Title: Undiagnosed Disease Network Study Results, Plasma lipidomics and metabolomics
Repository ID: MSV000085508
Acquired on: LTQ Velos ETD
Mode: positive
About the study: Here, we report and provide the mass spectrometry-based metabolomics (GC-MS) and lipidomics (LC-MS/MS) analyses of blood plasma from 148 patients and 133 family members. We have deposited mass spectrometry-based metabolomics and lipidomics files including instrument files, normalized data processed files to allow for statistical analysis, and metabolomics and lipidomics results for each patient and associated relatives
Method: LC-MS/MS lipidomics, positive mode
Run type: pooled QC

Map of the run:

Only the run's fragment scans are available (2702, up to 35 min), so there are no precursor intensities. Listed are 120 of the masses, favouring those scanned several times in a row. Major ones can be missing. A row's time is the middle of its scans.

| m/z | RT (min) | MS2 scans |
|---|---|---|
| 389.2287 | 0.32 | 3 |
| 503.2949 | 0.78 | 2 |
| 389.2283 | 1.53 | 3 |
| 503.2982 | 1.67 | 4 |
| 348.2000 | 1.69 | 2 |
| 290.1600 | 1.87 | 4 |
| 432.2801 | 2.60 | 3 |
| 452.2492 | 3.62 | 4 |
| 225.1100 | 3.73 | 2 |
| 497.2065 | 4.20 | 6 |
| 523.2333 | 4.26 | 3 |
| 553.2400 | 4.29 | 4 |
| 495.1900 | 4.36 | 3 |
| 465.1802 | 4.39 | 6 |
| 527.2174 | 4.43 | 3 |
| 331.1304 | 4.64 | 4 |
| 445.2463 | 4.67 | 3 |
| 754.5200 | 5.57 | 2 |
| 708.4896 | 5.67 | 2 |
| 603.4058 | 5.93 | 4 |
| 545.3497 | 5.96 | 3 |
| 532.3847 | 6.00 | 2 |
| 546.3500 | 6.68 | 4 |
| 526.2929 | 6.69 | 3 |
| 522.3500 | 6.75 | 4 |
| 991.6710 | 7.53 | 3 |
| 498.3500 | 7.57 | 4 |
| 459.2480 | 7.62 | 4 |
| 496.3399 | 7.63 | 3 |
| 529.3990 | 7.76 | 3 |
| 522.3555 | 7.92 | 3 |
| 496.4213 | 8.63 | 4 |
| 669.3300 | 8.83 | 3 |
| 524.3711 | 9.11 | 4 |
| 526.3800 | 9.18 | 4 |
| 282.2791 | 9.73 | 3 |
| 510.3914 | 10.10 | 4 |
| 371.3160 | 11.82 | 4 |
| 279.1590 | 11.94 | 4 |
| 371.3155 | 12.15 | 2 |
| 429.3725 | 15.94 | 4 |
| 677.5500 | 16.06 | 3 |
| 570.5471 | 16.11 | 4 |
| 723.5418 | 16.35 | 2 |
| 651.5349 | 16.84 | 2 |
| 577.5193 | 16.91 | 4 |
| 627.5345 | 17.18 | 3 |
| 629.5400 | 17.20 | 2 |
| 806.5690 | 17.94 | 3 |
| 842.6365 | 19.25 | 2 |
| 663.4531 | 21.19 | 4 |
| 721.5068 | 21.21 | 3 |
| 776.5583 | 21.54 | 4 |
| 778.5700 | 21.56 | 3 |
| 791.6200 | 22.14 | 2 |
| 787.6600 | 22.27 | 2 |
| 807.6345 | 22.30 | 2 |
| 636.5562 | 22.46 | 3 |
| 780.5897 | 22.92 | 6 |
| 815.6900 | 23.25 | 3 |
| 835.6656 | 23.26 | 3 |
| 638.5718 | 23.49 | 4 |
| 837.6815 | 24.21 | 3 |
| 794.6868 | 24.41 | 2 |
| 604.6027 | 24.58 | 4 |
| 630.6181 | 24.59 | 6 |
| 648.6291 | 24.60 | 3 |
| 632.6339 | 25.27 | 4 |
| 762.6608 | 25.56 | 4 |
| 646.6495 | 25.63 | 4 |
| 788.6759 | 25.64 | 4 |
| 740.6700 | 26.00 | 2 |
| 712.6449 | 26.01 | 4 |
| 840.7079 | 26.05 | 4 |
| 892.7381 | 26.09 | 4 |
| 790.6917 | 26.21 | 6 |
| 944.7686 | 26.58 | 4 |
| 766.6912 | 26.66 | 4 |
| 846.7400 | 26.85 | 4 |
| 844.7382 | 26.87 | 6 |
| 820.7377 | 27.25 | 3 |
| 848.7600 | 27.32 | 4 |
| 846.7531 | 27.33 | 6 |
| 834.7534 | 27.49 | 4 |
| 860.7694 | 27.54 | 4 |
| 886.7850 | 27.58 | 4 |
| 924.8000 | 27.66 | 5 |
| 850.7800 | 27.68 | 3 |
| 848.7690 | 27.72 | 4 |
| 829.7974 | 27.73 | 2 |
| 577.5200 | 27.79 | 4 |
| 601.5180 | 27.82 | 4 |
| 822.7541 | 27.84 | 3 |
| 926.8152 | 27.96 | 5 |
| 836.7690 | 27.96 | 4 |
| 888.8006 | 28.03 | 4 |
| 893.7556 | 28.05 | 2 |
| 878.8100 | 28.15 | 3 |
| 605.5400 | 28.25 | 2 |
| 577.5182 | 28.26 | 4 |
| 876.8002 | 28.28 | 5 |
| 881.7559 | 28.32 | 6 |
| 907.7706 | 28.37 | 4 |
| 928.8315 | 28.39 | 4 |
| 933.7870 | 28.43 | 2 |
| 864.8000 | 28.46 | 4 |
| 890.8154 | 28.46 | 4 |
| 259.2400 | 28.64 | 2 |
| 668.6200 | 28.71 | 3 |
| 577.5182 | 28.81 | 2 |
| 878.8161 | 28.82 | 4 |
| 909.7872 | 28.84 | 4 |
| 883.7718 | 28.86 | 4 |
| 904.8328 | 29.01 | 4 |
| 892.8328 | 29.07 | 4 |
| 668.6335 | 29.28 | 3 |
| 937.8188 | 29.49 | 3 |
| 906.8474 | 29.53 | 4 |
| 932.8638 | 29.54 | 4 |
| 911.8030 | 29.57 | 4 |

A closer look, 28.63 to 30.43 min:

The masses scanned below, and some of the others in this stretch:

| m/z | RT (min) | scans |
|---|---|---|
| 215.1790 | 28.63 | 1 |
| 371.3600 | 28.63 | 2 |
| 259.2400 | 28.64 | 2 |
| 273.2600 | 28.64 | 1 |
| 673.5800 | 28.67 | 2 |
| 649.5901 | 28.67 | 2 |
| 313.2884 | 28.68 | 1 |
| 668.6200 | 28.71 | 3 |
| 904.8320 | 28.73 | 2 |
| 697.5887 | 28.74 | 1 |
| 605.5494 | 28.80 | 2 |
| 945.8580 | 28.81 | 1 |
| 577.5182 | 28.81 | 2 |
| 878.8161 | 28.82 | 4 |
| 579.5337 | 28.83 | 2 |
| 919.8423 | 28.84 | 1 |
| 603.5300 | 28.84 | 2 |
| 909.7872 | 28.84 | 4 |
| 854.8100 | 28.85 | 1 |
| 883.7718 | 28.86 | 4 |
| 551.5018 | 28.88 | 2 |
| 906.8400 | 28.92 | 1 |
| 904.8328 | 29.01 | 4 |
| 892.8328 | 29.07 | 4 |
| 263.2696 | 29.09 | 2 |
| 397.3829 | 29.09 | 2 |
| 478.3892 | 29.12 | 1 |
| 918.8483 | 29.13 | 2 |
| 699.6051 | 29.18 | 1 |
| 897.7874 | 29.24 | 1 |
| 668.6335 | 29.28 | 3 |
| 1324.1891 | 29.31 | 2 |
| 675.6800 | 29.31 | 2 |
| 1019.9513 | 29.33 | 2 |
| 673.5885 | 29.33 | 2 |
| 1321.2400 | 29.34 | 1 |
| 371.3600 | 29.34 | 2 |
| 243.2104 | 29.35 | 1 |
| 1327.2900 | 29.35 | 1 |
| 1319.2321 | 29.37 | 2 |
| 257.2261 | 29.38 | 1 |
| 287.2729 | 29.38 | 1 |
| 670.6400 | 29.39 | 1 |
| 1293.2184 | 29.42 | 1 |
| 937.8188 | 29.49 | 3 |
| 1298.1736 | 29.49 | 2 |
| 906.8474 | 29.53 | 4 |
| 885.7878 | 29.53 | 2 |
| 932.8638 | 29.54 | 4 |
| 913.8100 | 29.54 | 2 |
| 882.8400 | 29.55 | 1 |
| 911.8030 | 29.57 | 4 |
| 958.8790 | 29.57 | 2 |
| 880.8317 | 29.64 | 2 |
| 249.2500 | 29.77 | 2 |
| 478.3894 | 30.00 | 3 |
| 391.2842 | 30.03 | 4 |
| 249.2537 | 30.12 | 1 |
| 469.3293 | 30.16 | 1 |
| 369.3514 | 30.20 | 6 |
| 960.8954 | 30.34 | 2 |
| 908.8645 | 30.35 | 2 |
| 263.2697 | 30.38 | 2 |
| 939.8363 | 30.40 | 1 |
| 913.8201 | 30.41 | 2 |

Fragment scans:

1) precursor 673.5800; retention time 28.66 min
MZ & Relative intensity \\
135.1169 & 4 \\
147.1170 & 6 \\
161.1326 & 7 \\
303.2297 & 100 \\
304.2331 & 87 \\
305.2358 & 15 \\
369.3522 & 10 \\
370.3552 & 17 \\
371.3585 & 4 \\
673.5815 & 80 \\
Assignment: Ion formula C45H76NaO2+; adduct and structure open. The selected precursor is its M+2 isotope peak.

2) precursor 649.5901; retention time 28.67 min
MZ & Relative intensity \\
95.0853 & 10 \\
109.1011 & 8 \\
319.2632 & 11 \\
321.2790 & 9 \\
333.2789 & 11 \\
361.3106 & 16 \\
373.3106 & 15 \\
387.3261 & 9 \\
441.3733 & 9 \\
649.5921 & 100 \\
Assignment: A weak lead: CE 18:2, C45H76O2, [M+H]+. Estimated probability 0.51.
Annotated peaks: m/z 95.0853 C7H11+; m/z 109.1011 C8H13+; m/z 319.2632 C21H35O2+; m/z 321.2790 C21H37O2+; m/z 333.2789 C22H37O2+; m/z 361.3106 C24H41O2+; m/z 373.3106 C25H41O2+; m/z 387.3261 C26H43O2+; m/z 441.3733 C30H49O2+; m/z 649.5921 C45H77O2+ (precursor)

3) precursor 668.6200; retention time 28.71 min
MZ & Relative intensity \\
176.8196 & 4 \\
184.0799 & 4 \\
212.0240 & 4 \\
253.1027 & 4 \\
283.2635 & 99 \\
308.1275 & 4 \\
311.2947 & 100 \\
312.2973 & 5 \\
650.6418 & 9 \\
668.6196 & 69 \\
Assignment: Tentative composition C41H82NO5+. This scan alone may not settle the call. Estimated probability 0.76.
Annotated peaks: m/z 283.2635 C18H35O2+; m/z 311.2947 C20H39O2+; m/z 668.6196 C41H82NO5+ (precursor)

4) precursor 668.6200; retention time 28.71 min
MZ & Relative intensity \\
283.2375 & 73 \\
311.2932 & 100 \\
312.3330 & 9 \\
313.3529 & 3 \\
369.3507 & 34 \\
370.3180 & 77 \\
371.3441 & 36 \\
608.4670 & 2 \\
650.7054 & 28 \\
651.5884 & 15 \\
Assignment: Tentative composition C41H82NO5+. This scan alone may not settle the call. Some main peaks are unassigned, so the spectrum may be mixed.

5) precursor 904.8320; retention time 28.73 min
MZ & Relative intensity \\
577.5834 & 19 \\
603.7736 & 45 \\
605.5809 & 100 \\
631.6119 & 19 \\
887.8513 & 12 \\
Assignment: Tentative composition C57H110NO6+.

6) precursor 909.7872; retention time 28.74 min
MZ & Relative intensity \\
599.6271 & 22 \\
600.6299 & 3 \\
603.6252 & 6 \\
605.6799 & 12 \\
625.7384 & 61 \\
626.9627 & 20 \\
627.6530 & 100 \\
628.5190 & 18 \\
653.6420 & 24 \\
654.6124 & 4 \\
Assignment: Ion formula C57H106NaO6+; adduct and structure open. This scan alone may not settle the call.

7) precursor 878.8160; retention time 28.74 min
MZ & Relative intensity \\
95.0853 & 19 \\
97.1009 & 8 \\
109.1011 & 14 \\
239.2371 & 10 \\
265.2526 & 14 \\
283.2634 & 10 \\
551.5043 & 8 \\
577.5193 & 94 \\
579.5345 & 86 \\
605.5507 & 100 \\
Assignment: [M+NH4]+ of TG 52:1, C55H104O6 (rule-based lipid annotation).
Annotated peaks: m/z 95.0853 C7H11+; m/z 97.1009 C7H13+; m/z 109.1011 C8H13+; m/z 239.2371 C16H31O+; m/z 265.2526 C18H33O+; m/z 283.2634 C18H35O2+; m/z 551.5043 C35H67O4+; m/z 577.5193 C37H69O4+; m/z 579.5345 C37H71O4+; m/z 605.5507 C39H73O4+

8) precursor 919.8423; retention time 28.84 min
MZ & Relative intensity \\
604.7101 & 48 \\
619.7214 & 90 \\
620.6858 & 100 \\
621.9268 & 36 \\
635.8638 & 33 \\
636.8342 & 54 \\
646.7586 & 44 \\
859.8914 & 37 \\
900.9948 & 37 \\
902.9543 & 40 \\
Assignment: Tentative composition C57H111N2O6+. Another ion of the same compound would help confirm this.

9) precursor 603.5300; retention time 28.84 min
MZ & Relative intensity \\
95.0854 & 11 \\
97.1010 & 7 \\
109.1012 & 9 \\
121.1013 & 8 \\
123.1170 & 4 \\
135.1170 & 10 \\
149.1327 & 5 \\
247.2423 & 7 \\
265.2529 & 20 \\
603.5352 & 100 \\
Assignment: Small ions: 149.1327 C11H17+, 135.1170 C10H15+, 123.1170 C9H15+, 121.1013 C9H13+, 109.1012 C8H13+, 97.1010 C7H13+, 95.0854 C7H11+.

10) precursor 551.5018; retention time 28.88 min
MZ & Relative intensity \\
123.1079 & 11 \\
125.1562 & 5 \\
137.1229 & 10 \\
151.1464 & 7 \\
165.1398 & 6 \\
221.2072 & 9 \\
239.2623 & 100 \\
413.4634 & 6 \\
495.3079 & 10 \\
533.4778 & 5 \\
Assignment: Ion formula C35H67O4+; adduct and structure open. This scan alone may not settle the call.

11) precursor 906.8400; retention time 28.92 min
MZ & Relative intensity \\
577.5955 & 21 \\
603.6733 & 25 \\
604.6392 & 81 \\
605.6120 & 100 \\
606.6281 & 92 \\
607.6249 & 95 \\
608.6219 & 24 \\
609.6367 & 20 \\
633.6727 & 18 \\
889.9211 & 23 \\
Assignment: Tentative composition C57H110NO6+. The selected precursor is its M+2 isotope peak. Estimated probability 0.60.

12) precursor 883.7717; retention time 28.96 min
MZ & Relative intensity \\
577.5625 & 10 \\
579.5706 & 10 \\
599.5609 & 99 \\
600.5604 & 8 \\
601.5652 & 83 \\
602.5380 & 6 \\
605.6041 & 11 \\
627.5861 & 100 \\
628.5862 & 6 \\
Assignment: This mass peaks at the same time as that of scan 7, and the two masses fit one molecule, C55H104O6, as [M+NH4]+ there and [M+Na]+ here. The ion is then C55H104NaO6+.

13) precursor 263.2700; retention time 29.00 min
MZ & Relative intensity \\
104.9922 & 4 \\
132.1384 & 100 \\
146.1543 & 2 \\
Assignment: Tentative composition C14H35N2O2+. Estimated probability 0.74.
Annotated peaks: m/z 132.1384 C7H18NO+

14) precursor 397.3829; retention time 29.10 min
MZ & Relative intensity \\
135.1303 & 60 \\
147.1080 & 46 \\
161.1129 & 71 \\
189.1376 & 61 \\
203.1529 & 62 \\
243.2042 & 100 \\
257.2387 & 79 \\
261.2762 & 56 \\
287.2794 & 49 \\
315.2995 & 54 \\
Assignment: Tentative composition C29H49+. This scan alone may not settle the call. Some main peaks are unassigned, so the spectrum may be mixed.

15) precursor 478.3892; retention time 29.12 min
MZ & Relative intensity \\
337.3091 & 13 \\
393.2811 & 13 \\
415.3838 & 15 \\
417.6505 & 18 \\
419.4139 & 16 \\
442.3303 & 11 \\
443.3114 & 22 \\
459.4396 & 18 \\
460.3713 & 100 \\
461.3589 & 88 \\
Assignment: Tentative composition C29H52NO4+.

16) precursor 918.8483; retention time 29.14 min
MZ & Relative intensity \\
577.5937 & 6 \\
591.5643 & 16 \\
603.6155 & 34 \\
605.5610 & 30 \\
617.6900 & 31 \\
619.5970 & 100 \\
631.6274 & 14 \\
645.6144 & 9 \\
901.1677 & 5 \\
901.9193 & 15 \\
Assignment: Tentative composition C58H112NO6+. This scan alone may not settle the call.

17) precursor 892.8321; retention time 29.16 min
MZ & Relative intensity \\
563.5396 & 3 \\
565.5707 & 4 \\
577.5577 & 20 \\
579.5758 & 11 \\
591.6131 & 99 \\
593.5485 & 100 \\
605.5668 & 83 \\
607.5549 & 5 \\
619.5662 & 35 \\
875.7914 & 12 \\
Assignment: Tentative composition C56H110NO6+.

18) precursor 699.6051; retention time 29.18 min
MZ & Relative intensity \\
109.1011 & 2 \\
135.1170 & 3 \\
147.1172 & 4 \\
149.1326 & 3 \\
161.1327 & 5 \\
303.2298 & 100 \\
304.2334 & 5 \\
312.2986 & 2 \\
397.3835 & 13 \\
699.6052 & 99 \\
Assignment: [M+Na]+ of C47H80O2; probably SE 29:1/18:2, CCCCCC=CCC=CCCCCCCCC(=O)OC1CCC2(C)C(=CCC3C2CCC2(C)C(C(C)CCC(CC)C(C)C)CCC32)C1 or a near isomer. Estimated probability 0.79. Class: Steroids and steroid derivatives.
Annotated peaks: m/z 147.1172 C11H15+; m/z 161.1327 C12H17+; m/z 303.2298 C18H32NaO2+; m/z 397.3835 C29H49+; m/z 699.6052 C47H80NaO2+ (precursor)

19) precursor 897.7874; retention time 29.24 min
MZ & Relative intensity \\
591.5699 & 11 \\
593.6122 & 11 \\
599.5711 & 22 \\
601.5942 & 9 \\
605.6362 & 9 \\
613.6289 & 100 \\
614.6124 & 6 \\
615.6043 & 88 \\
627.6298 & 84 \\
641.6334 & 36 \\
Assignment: Likely formula C56H106O6 ([M+Na]+, ion C56H106NaO6+). This scan alone may not settle the call. Estimated probability 0.77.
Annotated peaks: m/z 601.5942 C41H77O2+; m/z 615.6043 C40H80NaO2+; m/z 627.6298 C40H83O4+

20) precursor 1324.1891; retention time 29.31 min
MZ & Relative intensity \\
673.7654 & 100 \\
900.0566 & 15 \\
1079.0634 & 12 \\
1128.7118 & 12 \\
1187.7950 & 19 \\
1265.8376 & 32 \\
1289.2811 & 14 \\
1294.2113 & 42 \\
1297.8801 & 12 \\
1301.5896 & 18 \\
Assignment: Tentative composition C90H156NaO4+. Another ion of the same compound would help confirm this.

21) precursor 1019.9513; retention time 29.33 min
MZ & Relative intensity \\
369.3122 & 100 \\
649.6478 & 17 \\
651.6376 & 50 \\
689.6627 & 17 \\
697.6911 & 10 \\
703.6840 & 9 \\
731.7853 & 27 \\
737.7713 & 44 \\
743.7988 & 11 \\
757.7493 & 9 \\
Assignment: Tentative composition C72H123O2+. This scan alone may not settle the call.

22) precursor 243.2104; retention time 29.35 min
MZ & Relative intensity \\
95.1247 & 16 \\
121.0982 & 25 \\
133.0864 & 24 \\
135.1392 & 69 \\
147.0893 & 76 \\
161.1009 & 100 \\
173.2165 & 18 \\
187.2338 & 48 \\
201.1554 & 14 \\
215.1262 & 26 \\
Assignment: Ion formula C18H27+; adduct and structure open. This scan alone may not settle the call. Some main peaks are unassigned, so the spectrum may be mixed.

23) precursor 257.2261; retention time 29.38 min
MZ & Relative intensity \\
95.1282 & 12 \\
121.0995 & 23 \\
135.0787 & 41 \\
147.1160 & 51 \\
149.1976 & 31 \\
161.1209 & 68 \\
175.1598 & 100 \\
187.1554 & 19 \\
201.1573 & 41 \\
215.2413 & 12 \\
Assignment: Ion formula C19H29+; adduct and structure open. This scan alone may not settle the call. Some main peaks are unassigned, so the spectrum may be mixed.

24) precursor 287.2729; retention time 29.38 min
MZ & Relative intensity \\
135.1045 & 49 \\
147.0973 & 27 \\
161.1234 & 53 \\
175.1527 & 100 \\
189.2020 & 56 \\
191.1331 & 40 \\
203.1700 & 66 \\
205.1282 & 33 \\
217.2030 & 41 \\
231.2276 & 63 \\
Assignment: Ion formula C21H35+; adduct and structure open. This scan alone may not settle the call. Some main peaks are unassigned, so the spectrum may be mixed.

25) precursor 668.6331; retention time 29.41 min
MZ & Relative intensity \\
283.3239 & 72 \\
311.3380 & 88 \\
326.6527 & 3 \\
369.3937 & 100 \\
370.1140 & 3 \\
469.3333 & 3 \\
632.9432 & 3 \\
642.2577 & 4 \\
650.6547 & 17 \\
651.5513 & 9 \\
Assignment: Tentative composition C45H82NO2+. This scan alone may not settle the call.

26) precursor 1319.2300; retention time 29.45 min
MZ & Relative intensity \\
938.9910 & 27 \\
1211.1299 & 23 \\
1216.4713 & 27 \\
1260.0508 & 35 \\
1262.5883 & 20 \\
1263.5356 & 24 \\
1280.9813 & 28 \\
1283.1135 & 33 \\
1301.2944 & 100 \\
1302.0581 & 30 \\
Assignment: Ion formula C90H160NO4+; adduct and structure open. Another ion of the same compound would help confirm this.

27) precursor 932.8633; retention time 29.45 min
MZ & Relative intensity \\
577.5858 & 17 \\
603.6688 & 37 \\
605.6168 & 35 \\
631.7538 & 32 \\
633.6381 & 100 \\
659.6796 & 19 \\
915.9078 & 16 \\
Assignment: Tentative composition C59H114NO6+. This scan alone may not settle the call.

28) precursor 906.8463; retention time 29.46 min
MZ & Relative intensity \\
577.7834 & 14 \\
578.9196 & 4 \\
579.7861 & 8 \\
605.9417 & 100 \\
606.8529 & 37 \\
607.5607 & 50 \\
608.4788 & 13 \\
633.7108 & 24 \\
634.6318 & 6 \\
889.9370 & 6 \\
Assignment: Tentative composition C57H112NO6+. Some main peaks are unassigned, so the spectrum may be mixed.

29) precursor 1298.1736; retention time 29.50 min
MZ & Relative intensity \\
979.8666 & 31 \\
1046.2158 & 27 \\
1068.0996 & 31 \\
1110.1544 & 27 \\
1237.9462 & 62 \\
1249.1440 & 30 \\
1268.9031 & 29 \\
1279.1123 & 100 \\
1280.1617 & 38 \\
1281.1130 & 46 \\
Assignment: Tentative composition C90H153O4+. Another ion of the same compound would help confirm this.

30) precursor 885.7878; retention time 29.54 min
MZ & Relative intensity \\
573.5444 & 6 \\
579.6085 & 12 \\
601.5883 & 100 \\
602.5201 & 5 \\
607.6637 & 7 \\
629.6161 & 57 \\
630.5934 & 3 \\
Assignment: Likely formula C55H106O6 ([M+Na]+, ion C55H106NaO6+). Estimated probability 0.92. Class: Glycerolipids. This scan alone may not settle the call.
Annotated peaks: m/z 573.5444 C35H73O5+; m/z 579.6085 C39H79O2+; m/z 601.5883 C39H78NaO2+

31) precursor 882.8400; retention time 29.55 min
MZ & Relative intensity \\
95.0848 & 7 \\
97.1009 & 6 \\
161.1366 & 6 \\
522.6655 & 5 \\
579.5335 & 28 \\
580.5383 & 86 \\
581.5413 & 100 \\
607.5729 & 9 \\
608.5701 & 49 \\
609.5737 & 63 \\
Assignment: Ion formula C55H110NO6+; adduct and structure open. The selected precursor is its M+2 isotope peak.

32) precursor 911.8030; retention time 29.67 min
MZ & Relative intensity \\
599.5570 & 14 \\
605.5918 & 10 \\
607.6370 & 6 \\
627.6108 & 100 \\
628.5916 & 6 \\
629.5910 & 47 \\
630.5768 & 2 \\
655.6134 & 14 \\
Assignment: Likely formula C57H108O6 ([M+Na]+, ion C57H108NaO6+). Estimated probability 0.81. Class: Glycerolipids. This scan alone may not settle the call.
Annotated peaks: m/z 607.6370 C41H83O2+; m/z 627.6108 C43H79O2+

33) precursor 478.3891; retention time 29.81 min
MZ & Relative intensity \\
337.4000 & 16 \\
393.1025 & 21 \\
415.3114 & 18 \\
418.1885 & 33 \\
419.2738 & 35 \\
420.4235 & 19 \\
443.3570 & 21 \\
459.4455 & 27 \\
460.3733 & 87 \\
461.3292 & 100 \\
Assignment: Tentative composition C29H52NO4+.

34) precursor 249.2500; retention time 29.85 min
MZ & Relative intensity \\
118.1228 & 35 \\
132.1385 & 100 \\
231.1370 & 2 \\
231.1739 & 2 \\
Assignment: No annotation.

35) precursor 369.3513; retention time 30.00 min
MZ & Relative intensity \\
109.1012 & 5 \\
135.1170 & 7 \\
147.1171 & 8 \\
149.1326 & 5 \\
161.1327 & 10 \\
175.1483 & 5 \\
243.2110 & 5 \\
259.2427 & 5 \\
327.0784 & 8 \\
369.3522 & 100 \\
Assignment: Tentatively Cholesterol, CC(C)CCCC(C)C1CCC2C3CC=C4CC(O)CCC4(C)C3CCC12C (C27H46O, [M+H-H2O]+). Estimated probability 0.60. Class: Steroids and steroid derivatives.
Annotated peaks: m/z 109.1012 C8H13+; m/z 135.1170 C10H15+; m/z 147.1171 C11H15+; m/z 149.1326 C11H17+; m/z 161.1327 C12H17+; m/z 175.1483 C13H19+; m/z 243.2110 C18H27+; m/z 259.2427 C19H31+; m/z 369.3522 C27H45+ (precursor)
Ranked candidates for C27H46O [M+H-H2O]+: Cholesterol, CC(C)CCCC(C)C1CCC2C3CC=C4CC(O)CCC4(C)C3CCC12C (0.60); something else (0.40)

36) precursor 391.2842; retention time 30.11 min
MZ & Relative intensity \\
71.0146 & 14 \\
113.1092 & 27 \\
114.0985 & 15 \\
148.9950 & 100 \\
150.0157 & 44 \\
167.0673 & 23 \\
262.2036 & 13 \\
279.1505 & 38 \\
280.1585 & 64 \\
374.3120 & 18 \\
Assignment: Ion formula C24H39O4+; adduct and structure open. This scan alone may not settle the call. Some main peaks are unassigned, so the spectrum may be mixed.

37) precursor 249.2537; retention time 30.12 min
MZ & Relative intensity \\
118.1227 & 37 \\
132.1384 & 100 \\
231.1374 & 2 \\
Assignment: Small ions: 132.1384 C7H18NO+, 118.1227 C6H16NO+.

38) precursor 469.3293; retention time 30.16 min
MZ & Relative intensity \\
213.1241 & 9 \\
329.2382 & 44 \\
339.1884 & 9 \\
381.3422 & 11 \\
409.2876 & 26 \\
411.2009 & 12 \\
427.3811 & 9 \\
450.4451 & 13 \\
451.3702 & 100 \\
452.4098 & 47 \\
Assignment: Tentative composition C28H46NaO4+. Another ion of the same compound would help confirm this.

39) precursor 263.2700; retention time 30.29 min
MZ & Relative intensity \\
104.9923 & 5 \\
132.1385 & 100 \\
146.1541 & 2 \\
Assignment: Tentative composition C14H35N2O2+. Estimated probability 0.74.
Annotated peaks: m/z 132.1385 C7H18NO+

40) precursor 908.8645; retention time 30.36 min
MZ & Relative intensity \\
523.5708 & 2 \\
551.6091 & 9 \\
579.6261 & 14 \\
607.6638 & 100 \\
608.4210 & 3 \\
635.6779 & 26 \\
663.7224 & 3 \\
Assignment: Ion formula C57H114NO6+; adduct and structure open. Estimated probability 0.98. Class: Glycerolipids. This scan alone may not settle the call.

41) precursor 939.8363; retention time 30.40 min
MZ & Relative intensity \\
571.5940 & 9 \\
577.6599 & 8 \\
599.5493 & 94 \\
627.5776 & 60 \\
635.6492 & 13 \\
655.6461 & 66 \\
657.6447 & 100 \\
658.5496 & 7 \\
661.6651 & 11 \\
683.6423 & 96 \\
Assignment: Ion formula C59H112NaO6+; adduct and structure open. This scan alone may not settle the call.

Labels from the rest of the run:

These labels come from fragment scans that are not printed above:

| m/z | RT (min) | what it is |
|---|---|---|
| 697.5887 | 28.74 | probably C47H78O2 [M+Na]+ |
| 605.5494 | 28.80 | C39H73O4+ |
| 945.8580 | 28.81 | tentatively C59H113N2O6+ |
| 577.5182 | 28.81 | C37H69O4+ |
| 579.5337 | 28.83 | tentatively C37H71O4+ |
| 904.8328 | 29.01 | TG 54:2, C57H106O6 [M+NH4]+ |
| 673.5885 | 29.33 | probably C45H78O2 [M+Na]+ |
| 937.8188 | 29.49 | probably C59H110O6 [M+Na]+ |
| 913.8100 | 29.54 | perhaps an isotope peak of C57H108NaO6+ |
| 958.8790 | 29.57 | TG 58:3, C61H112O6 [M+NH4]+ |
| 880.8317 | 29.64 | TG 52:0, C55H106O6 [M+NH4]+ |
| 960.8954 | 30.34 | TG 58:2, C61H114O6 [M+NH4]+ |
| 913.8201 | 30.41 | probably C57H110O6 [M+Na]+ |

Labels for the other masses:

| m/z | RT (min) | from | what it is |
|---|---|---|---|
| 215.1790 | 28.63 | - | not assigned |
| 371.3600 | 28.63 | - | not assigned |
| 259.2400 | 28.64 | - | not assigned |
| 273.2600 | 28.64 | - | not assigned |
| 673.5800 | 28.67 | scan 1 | perhaps an isotope peak of C45H76NaO2+ |
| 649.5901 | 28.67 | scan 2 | tentatively CE 18:2, C45H76O2 [M+H]+ |
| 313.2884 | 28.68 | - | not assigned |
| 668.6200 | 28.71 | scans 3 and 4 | tentatively C41H82NO5+ |
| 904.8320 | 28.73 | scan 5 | tentatively C57H110NO6+ |
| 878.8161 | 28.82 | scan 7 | TG 52:1, C55H104O6 [M+NH4]+ |
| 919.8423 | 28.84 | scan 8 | tentatively C57H111N2O6+ |
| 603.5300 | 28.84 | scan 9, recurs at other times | not assigned (perhaps background, or a peak's tail) |
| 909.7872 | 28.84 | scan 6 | probably C57H106NaO6+ |
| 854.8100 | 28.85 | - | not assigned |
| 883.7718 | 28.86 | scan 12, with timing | probably [M+Na]+ of the molecule that gives 878.8161 (TG 52:1) |
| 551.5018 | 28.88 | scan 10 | probably C35H67O4+ |
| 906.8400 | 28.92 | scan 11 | perhaps an isotope peak of C57H110NO6+ |
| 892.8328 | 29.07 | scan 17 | tentatively C56H110NO6+ |
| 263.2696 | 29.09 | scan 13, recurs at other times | tentatively C14H35N2O2+ (perhaps background, or a peak's tail) |
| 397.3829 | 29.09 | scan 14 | tentatively C29H49+ (the spectrum may be mixed) |
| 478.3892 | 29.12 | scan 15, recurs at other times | tentatively C29H52NO4+ (perhaps background, or a peak's tail) |
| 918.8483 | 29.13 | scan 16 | tentatively C58H112NO6+ |
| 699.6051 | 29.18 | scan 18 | likely SE 29:1/18:2 or an isomer, C47H80O2 [M+Na]+ |
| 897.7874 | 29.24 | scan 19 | probably C56H106O6 [M+Na]+ |
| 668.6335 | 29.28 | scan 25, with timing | probably [M+NH4]+ of the molecule that gives 673.5885 (C45H78O2) |
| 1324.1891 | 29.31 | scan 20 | tentatively C90H156NaO4+ |
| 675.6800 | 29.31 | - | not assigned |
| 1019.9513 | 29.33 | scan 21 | tentatively C72H123O2+ |
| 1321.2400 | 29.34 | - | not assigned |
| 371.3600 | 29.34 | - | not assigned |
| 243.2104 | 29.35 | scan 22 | probably C18H27+ (the spectrum may be mixed) |
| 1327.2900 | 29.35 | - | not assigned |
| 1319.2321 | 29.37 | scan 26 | probably C90H160NO4+ |
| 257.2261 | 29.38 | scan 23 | probably C19H29+ (the spectrum may be mixed) |
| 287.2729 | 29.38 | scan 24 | probably C21H35+ (the spectrum may be mixed) |
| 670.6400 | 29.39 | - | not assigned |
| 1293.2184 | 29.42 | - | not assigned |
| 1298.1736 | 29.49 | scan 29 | tentatively C90H153O4+ |
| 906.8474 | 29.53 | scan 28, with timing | probably [M+NH4]+ of the molecule that gives 911.8030 (C57H108O6) |
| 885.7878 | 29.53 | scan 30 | probably C55H106O6 [M+Na]+ |
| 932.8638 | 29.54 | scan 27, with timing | probably [M+NH4]+ of the molecule that gives 937.8188 (C59H110O6) |
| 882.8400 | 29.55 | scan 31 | perhaps an isotope peak of C55H110NO6+ |
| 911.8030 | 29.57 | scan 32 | probably C57H108O6 [M+Na]+ |
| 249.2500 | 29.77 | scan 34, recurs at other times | not assigned (perhaps background, or a peak's tail) |
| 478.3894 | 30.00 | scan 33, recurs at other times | tentatively C29H52NO4+ (perhaps background, or a peak's tail) |
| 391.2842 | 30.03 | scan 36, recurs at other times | probably C24H39O4+ (the spectrum may be mixed) (perhaps background, or a peak's tail) |
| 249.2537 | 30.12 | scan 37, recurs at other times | not assigned (perhaps background, or a peak's tail) |
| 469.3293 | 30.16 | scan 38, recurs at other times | tentatively C28H46NaO4+ (perhaps background, or a peak's tail) |
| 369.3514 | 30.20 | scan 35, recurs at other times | tentatively Cholesterol, C27H46O [M+H-H2O]+ (perhaps background, or a peak's tail) |
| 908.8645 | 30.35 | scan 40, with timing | probably [M+NH4]+ of the molecule that gives 913.8201 (C57H110O6) |
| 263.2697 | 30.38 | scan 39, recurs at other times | tentatively C14H35N2O2+ (perhaps background, or a peak's tail) |
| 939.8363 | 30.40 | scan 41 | probably C59H112NaO6+ |

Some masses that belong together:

- At 28.82 min, 2 masses probably come from one molecule, TG 52:1 (C55H104O6): 878.8161 [M+NH4]+ and 883.7718 [M+Na]+.
- At 29.33 min, 2 masses probably come from one molecule, C45H78O2: 673.5885 [M+Na]+ and 668.6335 [M+NH4]+.
- At 29.49 min, 2 masses probably come from one molecule, C59H110O6: 937.8188 [M+Na]+ and 932.8638 [M+NH4]+.
- At 29.57 min, 2 masses probably come from one molecule, C57H108O6: 911.8030 [M+Na]+ and 906.8474 [M+NH4]+.
- At 30.41 min, 2 masses probably come from one molecule, C57H110O6: 913.8201 [M+Na]+ and 908.8645 [M+NH4]+.